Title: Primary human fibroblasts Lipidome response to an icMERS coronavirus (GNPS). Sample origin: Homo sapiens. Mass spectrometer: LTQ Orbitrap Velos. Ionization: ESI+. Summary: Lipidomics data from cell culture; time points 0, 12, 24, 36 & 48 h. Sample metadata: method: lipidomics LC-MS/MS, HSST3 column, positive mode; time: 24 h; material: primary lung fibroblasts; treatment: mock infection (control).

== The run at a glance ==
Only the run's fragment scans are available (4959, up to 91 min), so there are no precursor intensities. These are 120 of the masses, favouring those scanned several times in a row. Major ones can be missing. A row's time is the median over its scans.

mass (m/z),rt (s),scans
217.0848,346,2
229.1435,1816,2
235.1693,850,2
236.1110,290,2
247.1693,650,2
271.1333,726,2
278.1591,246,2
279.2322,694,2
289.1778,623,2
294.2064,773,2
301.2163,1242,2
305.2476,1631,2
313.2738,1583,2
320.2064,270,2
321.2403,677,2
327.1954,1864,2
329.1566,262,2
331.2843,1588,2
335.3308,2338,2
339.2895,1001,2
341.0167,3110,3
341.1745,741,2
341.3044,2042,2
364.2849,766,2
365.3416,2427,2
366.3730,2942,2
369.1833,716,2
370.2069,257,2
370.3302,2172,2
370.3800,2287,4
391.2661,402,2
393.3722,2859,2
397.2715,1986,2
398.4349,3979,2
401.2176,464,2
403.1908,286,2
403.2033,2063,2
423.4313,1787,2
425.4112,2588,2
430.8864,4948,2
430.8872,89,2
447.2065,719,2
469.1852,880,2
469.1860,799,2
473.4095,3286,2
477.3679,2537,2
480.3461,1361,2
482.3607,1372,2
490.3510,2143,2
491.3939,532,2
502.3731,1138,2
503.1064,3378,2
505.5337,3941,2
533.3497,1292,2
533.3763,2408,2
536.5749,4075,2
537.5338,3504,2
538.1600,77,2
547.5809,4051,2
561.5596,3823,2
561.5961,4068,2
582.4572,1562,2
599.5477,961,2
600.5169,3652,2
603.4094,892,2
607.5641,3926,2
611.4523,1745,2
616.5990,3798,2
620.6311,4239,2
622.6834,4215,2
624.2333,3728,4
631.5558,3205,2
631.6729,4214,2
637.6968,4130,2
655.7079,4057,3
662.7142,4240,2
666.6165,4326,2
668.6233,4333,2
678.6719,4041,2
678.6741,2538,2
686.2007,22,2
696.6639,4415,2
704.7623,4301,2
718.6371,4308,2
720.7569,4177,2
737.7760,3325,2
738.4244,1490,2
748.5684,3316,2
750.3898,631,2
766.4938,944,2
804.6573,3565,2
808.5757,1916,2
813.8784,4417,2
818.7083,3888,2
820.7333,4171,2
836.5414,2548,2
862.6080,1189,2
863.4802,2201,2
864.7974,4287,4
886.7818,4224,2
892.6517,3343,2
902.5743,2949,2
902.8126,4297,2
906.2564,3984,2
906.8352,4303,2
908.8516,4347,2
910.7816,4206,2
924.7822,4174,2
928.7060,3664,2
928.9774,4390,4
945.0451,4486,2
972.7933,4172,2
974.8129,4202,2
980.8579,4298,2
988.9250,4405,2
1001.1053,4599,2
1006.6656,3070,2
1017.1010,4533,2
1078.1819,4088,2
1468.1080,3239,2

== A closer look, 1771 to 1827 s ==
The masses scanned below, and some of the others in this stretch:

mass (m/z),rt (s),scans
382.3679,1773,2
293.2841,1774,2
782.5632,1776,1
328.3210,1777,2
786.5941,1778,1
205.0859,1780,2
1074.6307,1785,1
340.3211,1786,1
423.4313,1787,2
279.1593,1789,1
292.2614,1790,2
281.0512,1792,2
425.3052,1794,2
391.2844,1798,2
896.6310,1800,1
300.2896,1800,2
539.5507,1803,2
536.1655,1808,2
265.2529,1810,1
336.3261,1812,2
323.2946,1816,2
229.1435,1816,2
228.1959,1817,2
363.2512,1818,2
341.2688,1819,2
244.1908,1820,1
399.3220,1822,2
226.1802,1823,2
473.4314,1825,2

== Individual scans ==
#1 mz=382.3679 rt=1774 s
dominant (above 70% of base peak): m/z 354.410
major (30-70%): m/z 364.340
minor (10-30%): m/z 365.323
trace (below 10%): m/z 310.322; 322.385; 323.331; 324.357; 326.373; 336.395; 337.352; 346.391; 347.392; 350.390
Composition C24H48NO2+; not identified further. A better scan would help confirm this. Some main peaks are unassigned, so the spectrum may be mixed.

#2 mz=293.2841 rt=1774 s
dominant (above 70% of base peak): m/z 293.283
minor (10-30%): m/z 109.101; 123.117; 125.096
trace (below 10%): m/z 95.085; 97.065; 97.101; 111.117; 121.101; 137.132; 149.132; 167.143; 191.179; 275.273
Composition C20H37O+; not identified further. A better scan would help confirm this. Estimated probability 0.97.
Assigned peaks:
  95.085 = C7H11+
  97.065 = C6H9O+
  97.101 = C7H13+
  109.101 = C8H13+
  111.117 = C8H15+
  121.101 = C9H13+
  123.117 = C9H15+
  125.096 = C8H13O+
  137.132 = C10H17+
  149.132 = C11H17+
  167.143 = C11H19O+
  191.179 = C14H23+
  275.273 = C20H35+
  293.283 = C20H37O+ precursor

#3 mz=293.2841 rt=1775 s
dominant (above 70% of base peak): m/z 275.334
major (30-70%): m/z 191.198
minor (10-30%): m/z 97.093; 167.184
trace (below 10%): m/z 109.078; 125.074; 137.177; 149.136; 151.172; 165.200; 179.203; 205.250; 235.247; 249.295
Composition C20H37O+; not identified further. A better scan would help confirm this. Some main peaks are unassigned, so the spectrum may be mixed.

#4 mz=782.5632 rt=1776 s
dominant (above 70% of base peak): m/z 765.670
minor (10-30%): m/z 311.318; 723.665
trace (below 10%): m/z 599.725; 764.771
Tentative composition C42H82NNaO8P+. This ion alone may not settle the call. Some main peaks are unassigned, so the spectrum may be mixed.

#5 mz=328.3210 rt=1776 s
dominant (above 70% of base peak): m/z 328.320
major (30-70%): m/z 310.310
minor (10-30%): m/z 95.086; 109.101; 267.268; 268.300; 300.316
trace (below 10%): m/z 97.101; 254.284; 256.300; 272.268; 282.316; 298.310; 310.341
Ion C20H42NO2+, likely [M+H]+ of C20H41NO2; structure open. Estimated probability 0.80.
Ranked candidates for C20H41NO2 [M+H]+:
  NAE 18:0, CCCCCCCCCCCCCCCCCC(=O)NCCO, p=13%
  other, p=87%
Assigned peaks:
  95.086 = C7H11+
  97.101 = C7H13+
  109.101 = C8H13+
  254.284 = C17H36N+
  256.300 = C17H38N+
  267.268 = C18H35O+
  268.300 = C18H38N+
  282.316 = C19H40N+
  298.310 = C19H40NO+
  310.310 = C20H40NO+
  328.320 = C20H42NO2+ precursor

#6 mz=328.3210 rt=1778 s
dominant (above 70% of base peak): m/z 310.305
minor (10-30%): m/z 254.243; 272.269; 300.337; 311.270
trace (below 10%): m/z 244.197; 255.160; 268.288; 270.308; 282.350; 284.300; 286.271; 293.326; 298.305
Tentative composition C20H42NO2+. Some main peaks are unassigned, so the spectrum may be mixed.

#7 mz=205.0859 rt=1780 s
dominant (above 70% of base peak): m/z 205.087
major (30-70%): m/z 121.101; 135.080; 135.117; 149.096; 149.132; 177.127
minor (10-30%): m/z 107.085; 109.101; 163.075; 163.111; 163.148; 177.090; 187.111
Composition C12H13O3+; not identified further.

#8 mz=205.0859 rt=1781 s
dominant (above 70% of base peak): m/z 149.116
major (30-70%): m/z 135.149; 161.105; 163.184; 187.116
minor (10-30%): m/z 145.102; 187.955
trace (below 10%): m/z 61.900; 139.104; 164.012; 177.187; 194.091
Composition C12H13O3+; not identified further. A better scan would help confirm this. Some main peaks are unassigned, so the spectrum may be mixed.

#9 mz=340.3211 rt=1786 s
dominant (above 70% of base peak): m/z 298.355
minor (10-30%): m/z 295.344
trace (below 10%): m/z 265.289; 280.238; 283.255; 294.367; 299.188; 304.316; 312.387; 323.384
Composition C21H42NO2+; not identified further. A better scan would help confirm this. Some main peaks are unassigned, so the spectrum may be mixed.

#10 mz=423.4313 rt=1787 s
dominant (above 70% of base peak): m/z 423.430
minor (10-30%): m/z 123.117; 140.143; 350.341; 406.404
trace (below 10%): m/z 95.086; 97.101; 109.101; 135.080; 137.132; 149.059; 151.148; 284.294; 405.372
Ion C27H55N2O+, likely [M+H]+ of C27H54N2O; structure open. Estimated probability 0.99.
Ranked candidates for C27H54N2O [M+H]+:
  N-(2,2,6,6-tetramethylpiperidin-4-yl)octadecanamide, CCCCCCCCCCCCCCCCCC(=O)NC1CC(C)(C)NC(C)(C)C1, p=57%
  other, p=43%
Assigned peaks:
  95.086 = C7H11+
  97.101 = C7H13+
  109.101 = C8H13+
  123.117 = C9H15+
  135.080 = C9H11O+
  137.132 = C10H17+
  140.143 = C9H18N+
  151.148 = C11H19+
  284.294 = C18H38NO+
  350.341 = C23H44NO+
  406.404 = C27H52NO+
  423.430 = C27H55N2O+ precursor

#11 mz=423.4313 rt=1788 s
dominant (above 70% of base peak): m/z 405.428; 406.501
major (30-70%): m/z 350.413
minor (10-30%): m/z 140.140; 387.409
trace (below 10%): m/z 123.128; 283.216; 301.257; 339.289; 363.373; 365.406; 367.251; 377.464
Composition C27H55N2O+; not identified further. A better scan would help confirm this. Some main peaks are unassigned, so the spectrum may be mixed.

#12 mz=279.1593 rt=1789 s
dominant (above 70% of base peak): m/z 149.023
[M+H]+ of C16H22O4; a weak lead is Dibutyl phthalate, CCCCOC(=O)c1ccccc1C(=O)OCCCC or something close to it. Estimated probability 0.52.
Assigned peaks:
  149.023 = C8H5O3+

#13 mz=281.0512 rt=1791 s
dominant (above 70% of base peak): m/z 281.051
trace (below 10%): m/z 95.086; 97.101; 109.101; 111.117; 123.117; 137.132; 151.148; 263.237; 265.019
No formula scored well. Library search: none.

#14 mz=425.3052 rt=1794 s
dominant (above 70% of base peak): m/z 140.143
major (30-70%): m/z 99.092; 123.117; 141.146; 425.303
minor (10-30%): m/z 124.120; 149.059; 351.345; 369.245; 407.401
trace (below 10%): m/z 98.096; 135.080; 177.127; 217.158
Losses from the precursor: C4H8 to 369.245. Small ions: 140.143 C9H18N+, 99.092 C5H11N2+, 98.096 C6H12N+. No formula scored well. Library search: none.

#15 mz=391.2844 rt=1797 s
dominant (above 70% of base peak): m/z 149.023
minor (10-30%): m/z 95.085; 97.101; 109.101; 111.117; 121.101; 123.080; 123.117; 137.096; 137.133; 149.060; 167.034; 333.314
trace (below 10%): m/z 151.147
Ion C24H39O4+, likely [M+H]+ of C24H38O4; structure open. A better scan would help confirm this. Estimated probability 0.87.
Assigned peaks:
  95.085 = C7H11+
  97.101 = C7H13+
  109.101 = C8H13+
  111.117 = C8H15+
  121.101 = C9H13+
  123.080 = C8H11O+
  123.117 = C9H15+
  137.096 = C9H13O+
  137.133 = C10H17+
  149.023 = C8H5O3+
  149.060 = C9H9O2+
  151.147 = C11H19+
  167.034 = C8H7O4+

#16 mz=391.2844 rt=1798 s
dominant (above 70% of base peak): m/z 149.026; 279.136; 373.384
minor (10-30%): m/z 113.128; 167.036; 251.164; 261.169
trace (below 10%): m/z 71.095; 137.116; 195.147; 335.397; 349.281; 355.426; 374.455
Tentative composition C24H39O4+. Some main peaks are unassigned, so the spectrum may be mixed.

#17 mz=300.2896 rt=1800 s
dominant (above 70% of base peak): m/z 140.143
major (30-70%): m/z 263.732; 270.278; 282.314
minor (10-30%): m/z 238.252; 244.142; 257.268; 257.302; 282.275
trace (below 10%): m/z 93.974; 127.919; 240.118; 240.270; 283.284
Tentative composition C18H38NO2+. Estimated probability 0.83.
Assigned peaks:
  140.143 = C9H18N+
  238.252 = C16H32N+
  240.270 = C16H34N+
  270.278 = C17H36NO+

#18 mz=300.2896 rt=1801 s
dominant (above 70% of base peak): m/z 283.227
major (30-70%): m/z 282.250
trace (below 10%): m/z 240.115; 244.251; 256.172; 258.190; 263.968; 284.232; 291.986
Tentative composition C18H38NO2+. Some main peaks are unassigned, so the spectrum may be mixed.

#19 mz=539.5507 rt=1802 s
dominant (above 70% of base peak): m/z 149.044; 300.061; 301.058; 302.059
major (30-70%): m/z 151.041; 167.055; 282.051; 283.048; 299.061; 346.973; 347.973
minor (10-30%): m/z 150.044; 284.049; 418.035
No formula scored well. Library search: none.

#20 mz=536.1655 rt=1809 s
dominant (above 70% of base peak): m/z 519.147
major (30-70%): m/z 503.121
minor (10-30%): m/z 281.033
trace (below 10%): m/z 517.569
Likely siloxane background ion. A better scan would help confirm this. Estimated probability 0.93.

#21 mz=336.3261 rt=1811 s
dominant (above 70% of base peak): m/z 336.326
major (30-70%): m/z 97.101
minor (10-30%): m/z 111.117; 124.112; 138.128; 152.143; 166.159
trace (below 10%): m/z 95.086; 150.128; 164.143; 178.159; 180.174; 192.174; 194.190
Ion C22H42NO+, likely [M+H]+ of C22H41NO; structure open. Estimated probability 0.81.
Assigned peaks:
  95.086 = C7H11+
  97.101 = C7H13+
  111.117 = C8H15+
  124.112 = C8H14N+
  138.128 = C9H16N+
  150.128 = C10H16N+
  152.143 = C10H18N+
  164.143 = C11H18N+
  166.159 = C11H20N+
  178.159 = C12H20N+
  180.174 = C12H22N+
  192.174 = C13H22N+
  194.190 = C13H24N+
  336.326 = C22H42NO+ precursor

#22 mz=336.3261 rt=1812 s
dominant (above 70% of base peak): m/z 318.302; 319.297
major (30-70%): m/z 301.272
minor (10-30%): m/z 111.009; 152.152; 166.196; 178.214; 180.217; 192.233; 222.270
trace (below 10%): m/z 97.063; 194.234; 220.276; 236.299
Composition C22H42NO+; not identified further. A better scan would help confirm this.

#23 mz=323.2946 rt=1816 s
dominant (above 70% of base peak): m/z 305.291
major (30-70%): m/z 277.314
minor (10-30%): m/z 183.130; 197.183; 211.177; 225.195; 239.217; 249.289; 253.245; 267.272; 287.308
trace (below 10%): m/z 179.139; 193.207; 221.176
Composition C21H39O2+; not identified further. A better scan would help confirm this. Some main peaks are unassigned, so the spectrum may be mixed.

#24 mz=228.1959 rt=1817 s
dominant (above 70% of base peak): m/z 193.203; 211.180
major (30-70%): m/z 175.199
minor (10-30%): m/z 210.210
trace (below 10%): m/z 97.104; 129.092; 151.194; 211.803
Composition C13H26NO2+; not identified further. A better scan would help confirm this. Some main peaks are unassigned, so the spectrum may be mixed.

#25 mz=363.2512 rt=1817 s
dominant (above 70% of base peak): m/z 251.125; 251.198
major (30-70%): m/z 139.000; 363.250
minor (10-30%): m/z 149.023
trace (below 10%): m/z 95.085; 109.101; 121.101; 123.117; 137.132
[M+Na]+ of C20H36O4; probably Bis(2-ethylhexyl), CCCCC(CC)COC(=O)C=CC(=O)OCC(CC)CCCC or a near isomer. Estimated probability 0.74.
Ranked candidates for C20H36O4 [M+Na]+:
  Bis(2-ethylhexyl), CCCCC(CC)COC(=O)C=CC(=O)OCC(CC)CCCC, p=37%
  2-Butenedioic acid (2Z)-, dioctyl ester, CCCCCCCCOC(=O)C=CC(=O)OCCCCCCCC, p=7%
  bis(6-methylheptyl) (Z)-but-2-enedioate, CC(C)CCCCCOC(=O)C=CC(=O)OCCCCCC(C)C, p=3%
  other, p=53%
Assigned peaks:
  109.101 = C8H13+
  139.000 = C4H4NaO4+
  251.125 = C12H20NaO4+
  363.250 = C20H36NaO4+ precursor

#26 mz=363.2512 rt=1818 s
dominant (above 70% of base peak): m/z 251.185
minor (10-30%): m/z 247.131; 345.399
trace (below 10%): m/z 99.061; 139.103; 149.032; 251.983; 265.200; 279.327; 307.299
Composition C20H36NaO4+; not identified further. A better scan would help confirm this.

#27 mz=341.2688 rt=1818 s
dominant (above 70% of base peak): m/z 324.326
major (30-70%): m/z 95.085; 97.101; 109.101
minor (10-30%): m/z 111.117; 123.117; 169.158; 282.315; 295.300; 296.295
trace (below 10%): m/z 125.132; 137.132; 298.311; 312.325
Elutes with scan 25, and the two masses fit one molecule, C20H36O4, as [M+Na]+ there and [M+H]+ here. So this ion is probably C20H37O4+.
Assigned peaks:
  95.085 = C7H11+
  97.101 = C7H13+
  109.101 = C8H13+
  111.117 = C8H15+
  123.117 = C9H15+
  125.132 = C9H17+
  137.132 = C10H17+
  169.158 = C11H21O+

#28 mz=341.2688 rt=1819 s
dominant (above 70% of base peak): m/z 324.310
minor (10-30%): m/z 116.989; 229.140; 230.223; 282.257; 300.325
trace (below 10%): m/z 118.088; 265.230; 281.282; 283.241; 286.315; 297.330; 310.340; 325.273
Elutes with scan 25, and together they fit one molecule, C20H36O4, as [M+Na]+ there and [M+H]+ here. The ion is then C20H37O4+.

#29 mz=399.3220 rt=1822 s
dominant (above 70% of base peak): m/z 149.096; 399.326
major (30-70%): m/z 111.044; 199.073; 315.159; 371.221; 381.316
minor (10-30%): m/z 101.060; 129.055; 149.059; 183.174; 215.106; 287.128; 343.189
No formula scored well. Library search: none.

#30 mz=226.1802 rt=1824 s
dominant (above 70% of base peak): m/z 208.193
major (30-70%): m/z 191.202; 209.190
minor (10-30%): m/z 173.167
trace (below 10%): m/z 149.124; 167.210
Composition C13H24NO2+; not identified further. A better scan would help confirm this. Some main peaks are unassigned, so the spectrum may be mixed.

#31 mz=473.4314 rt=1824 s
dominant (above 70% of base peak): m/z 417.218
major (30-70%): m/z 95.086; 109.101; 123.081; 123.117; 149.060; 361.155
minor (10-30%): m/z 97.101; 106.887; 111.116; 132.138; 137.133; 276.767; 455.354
Small ions: 137.133 C10H17+, 132.138 C7H18NO+, 123.117 C9H15+, 111.116 C8H15+, 109.101 C8H13+, 97.101 C7H13+, 95.086 C7H11+. No formula scored well. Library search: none.

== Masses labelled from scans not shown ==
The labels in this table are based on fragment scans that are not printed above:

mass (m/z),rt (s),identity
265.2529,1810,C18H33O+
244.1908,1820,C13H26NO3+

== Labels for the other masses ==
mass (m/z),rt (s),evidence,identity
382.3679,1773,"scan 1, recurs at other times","probably C24H48NO2+ (the spectrum may be mixed) (perhaps background, or a peak's tail)"
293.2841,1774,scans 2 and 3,probably C20H37O+
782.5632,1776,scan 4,tentatively C42H82NNaO8P+ (the spectrum may be mixed)
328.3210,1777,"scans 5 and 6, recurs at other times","probably C20H41NO2 [M+H]+ (perhaps background, or a peak's tail)"
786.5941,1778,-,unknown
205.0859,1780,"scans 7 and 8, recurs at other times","probably C12H13O3+ (perhaps background, or a peak's tail)"
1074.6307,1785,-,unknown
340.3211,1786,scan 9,probably C21H42NO2+ (the spectrum may be mixed)
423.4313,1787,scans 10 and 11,probably C27H54N2O [M+H]+
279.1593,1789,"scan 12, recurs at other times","tentatively Dibutyl phthalate or an isomer, C16H22O4 [M+H]+, usually a lab contaminant (perhaps background, or a peak's tail)"
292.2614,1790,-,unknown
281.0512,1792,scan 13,unknown
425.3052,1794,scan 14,unknown
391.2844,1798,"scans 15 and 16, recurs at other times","probably C24H38O4 [M+H]+ (perhaps background, or a peak's tail)"
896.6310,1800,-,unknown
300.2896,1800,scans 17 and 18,tentatively C18H38NO2+
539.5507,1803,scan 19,unknown
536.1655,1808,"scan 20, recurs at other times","probably a siloxane background ion (perhaps background, or a peak's tail)"
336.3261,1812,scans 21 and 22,probably C22H41NO [M+H]+
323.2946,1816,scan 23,probably C21H39O2+ (the spectrum may be mixed)
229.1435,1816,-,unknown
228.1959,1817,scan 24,probably C13H26NO2+ (the spectrum may be mixed)
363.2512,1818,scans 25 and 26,"likely Bis(2-ethylhexyl) or an isomer, C20H36O4 [M+Na]+, usually a lab contaminant"
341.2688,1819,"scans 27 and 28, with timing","probably [M+H]+ of the molecule that gives 363.2512 (likely Bis(2-ethylhexyl) or an isomer), usually a lab contaminant"
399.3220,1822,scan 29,unknown
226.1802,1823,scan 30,probably C13H24NO2+ (the spectrum may be mixed)
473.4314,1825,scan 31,unknown

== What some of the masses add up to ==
- At 1818 s, 2 masses probably come from one molecule, likely Bis(2-ethylhexyl) or an isomer (C20H36O4), usually a lab contaminant: 363.2512 [M+Na]+ and 341.2688 [M+H]+.